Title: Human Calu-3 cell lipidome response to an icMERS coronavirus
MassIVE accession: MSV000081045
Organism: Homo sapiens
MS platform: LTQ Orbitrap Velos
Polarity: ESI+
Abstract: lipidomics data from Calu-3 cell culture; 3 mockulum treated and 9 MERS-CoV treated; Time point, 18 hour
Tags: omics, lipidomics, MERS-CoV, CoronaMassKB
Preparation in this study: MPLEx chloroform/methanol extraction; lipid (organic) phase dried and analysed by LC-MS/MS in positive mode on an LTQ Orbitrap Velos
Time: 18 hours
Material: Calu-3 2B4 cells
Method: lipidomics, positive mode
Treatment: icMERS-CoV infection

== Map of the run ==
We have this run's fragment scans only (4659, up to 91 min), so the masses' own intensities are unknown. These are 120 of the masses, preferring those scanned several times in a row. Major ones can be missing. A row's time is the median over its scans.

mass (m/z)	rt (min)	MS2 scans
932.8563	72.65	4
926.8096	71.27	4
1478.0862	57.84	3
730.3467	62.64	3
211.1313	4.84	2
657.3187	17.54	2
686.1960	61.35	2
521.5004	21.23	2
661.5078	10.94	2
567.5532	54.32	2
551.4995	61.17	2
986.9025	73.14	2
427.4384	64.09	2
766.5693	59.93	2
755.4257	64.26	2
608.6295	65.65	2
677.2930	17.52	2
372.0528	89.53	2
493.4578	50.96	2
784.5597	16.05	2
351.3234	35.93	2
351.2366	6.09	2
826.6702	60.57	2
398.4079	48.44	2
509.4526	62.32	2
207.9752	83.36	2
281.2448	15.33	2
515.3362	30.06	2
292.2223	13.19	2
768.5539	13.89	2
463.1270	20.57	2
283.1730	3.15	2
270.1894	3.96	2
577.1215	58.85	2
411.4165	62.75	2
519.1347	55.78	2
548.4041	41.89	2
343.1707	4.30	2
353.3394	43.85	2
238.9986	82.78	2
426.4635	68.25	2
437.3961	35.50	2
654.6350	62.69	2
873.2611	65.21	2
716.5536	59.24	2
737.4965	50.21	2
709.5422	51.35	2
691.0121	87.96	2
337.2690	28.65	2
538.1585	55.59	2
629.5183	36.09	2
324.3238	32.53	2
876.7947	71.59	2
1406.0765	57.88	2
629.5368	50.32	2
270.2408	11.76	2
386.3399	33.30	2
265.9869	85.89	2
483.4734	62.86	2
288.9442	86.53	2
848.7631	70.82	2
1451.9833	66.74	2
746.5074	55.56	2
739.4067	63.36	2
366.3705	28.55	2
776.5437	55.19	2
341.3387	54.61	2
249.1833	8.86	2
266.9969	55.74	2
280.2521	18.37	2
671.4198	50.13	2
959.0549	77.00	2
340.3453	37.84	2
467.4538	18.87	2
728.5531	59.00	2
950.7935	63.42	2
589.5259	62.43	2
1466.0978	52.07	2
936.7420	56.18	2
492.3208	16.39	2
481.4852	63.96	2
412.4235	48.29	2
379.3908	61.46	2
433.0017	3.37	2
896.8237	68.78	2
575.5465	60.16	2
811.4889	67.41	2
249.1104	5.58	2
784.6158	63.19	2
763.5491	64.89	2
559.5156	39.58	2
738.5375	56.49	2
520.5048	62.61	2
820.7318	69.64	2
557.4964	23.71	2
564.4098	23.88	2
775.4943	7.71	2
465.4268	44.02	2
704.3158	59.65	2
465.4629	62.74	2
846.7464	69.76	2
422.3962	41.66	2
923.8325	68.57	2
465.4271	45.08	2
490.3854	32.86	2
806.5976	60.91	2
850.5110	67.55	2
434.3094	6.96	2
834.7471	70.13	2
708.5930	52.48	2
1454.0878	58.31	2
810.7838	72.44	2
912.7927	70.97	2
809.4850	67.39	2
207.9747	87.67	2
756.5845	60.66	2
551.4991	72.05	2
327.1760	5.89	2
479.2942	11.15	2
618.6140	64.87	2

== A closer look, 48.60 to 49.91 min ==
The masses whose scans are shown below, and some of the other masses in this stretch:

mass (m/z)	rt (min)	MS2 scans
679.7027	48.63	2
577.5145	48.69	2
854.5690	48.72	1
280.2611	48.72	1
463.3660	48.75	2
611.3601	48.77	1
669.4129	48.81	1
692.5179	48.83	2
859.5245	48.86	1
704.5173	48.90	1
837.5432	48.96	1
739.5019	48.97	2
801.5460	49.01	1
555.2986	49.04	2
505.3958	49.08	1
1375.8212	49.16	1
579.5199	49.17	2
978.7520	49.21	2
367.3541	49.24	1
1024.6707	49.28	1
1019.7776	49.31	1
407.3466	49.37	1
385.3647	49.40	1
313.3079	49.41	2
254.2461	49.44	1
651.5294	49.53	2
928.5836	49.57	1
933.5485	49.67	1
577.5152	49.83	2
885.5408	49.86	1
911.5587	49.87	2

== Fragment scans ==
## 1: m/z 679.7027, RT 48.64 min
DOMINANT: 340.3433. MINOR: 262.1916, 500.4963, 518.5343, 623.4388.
Formula candidates: C44H91N2O2+, score 0.14. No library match.

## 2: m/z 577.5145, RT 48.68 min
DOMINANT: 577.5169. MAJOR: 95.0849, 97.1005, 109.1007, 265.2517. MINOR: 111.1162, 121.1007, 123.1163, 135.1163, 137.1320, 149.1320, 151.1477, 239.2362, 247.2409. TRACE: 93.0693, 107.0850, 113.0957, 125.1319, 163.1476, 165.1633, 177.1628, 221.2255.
The ion is C37H69O4+. Confidence 1.00. Likely class: Glycerolipids.

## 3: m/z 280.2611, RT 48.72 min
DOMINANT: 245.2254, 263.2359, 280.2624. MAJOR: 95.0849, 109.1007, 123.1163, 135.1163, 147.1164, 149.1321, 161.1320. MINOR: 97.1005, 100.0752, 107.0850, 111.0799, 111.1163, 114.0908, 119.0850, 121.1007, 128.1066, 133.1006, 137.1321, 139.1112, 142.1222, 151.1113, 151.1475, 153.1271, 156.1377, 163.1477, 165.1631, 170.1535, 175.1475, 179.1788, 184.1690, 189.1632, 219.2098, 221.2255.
Losses from the precursor: NH3 to 263.2359, H2O + NH3 to 245.2254. Ion C18H34NO+, likely [M+H]+ of C18H33NO; structure open. Confidence 0.88.

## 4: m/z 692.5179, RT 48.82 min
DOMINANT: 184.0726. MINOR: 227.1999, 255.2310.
Ion C37H75NO8P+, likely [M+H]+ of C37H74NO8P; structure open. Confidence 0.95.

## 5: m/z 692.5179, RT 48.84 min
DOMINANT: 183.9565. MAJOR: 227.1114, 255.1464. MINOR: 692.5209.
The ion is C37H75NO8P+. A better scan would help confirm this.

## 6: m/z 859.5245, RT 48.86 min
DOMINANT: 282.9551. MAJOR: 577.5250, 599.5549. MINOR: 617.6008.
Ion formula probably C43H81NaO13P+. A better scan would help confirm this.

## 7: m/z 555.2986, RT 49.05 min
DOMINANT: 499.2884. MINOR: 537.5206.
The ion is C36H44O3P+. A better scan would help confirm this. Much of the strong signal is not assigned to this ion.

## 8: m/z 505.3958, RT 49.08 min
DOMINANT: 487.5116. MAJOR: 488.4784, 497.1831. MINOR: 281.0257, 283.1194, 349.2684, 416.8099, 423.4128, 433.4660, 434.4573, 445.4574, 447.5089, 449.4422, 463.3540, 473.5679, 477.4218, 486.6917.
Reads as siloxane background ion. A better scan would help confirm this. Confidence 0.93.

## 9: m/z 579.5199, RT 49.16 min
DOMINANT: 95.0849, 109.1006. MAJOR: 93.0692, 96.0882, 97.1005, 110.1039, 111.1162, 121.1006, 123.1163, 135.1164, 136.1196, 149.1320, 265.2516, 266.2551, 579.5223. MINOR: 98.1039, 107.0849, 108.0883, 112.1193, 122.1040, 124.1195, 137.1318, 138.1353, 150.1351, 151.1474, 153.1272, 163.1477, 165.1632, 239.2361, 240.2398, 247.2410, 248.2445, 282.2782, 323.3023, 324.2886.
Fragments with one fitting formula: 135.1164 C10H15+, 121.1006 C9H13+, 109.1006 C8H13+, 97.1005 C7H13+, 95.0849 C7H11+. Formula candidates: C39H67N2O+, score 0.20. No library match.

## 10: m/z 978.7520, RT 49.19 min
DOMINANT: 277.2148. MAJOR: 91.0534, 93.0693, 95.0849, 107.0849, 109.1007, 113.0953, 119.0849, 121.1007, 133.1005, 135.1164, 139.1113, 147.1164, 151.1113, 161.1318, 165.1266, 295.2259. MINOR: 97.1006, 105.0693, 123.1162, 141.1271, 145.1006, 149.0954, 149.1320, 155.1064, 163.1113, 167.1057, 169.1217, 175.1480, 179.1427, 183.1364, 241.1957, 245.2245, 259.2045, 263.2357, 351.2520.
Ion C57H104NO11+, likely [M+NH4]+ of C57H100O11; structure open. Confidence 0.76. Likely class: Glycerolipids.

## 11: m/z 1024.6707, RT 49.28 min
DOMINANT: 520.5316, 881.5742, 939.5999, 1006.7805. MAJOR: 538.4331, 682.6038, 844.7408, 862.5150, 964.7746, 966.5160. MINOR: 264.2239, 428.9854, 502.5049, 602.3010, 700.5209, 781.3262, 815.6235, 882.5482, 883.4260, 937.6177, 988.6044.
Ion formula probably C52H98NO18+. A better scan would help confirm this. Much of the strong signal is not assigned to this ion.

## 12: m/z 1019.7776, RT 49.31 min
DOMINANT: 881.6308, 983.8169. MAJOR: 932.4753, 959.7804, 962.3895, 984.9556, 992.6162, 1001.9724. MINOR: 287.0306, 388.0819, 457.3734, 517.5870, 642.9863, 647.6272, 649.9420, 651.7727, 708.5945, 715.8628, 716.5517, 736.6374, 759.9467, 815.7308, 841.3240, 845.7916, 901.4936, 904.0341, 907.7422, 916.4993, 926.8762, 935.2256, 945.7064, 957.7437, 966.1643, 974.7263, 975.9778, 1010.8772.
Ion formula probably C59H107N2O11+. This ion alone may not settle the call. Much of the strong signal is not assigned to this ion.

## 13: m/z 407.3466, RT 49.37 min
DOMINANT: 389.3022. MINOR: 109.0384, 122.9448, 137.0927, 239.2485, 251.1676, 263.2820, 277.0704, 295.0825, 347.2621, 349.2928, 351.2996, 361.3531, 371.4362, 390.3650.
Ion formula probably C24H48NaO3+. A better scan would help confirm this.

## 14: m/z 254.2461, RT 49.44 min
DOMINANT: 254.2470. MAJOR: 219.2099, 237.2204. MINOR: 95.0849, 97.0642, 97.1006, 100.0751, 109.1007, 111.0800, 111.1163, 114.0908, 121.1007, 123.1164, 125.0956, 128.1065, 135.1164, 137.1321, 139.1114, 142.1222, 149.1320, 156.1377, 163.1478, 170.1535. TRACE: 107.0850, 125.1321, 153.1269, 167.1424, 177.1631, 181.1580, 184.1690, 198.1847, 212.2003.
Ion C16H32NO+, likely [M+H]+ of C16H31NO; structure open. Confidence 0.91.

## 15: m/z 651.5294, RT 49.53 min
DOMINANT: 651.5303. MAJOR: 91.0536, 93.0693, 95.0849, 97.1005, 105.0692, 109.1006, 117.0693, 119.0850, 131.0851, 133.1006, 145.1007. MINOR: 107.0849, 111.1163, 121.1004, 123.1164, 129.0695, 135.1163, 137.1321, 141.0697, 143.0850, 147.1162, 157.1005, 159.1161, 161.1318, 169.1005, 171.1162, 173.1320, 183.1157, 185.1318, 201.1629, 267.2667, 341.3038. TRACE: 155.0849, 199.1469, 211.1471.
Ion C43H71O4+, likely [M+H-H2O]+ of C43H72O5; structure open. Confidence 0.95.

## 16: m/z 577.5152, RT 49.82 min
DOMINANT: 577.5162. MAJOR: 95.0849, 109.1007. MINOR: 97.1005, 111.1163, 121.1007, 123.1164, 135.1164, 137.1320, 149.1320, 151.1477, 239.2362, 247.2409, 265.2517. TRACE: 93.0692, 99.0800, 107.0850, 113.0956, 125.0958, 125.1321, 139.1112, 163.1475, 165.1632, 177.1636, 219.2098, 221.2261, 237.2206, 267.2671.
The ion is C37H69O4+. Confidence 1.00.

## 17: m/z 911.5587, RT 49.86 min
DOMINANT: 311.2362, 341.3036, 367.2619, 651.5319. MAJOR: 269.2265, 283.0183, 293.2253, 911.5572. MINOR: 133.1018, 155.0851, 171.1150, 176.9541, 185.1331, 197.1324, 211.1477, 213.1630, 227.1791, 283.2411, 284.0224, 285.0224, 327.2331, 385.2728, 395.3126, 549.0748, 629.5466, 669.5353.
Ion C49H84O13P+, likely [M+H]+ of C49H83O13P; structure open. Confidence 0.92.

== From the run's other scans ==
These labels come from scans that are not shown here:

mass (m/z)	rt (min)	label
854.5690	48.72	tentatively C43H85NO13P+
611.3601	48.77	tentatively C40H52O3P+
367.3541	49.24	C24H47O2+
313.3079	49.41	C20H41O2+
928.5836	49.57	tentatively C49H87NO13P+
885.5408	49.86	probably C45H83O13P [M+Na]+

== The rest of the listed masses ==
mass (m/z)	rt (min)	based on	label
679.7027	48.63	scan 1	not assigned
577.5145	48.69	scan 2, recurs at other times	C37H69O4+ (perhaps background, or a peak's tail)
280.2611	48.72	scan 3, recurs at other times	probably C18H33NO [M+H]+ (perhaps background, or a peak's tail)
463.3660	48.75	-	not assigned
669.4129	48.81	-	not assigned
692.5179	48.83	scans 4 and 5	probably C37H74NO8P [M+H]+
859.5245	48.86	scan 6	tentatively C43H81NaO13P+
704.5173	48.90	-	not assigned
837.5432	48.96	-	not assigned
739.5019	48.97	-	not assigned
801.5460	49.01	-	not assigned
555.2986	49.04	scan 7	probably C36H44O3P+ (the spectrum may be mixed)
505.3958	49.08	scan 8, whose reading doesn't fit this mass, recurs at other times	not assigned (perhaps background, or a peak's tail)
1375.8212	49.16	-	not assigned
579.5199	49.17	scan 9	not assigned
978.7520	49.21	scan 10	probably C57H100O11 [M+NH4]+
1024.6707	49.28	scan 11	tentatively C52H98NO18+ (the spectrum may be mixed)
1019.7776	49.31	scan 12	tentatively C59H107N2O11+ (the spectrum may be mixed)
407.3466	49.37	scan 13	tentatively C24H48NaO3+
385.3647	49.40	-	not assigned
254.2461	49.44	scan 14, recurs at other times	probably C16H31NO [M+H]+ (perhaps background, or a peak's tail)
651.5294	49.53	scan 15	probably C43H72O5 [M+H-H2O]+
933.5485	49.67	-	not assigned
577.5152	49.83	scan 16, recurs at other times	C37H69O4+ (perhaps background, or a peak's tail)
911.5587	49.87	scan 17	probably C49H83O13P [M+H]+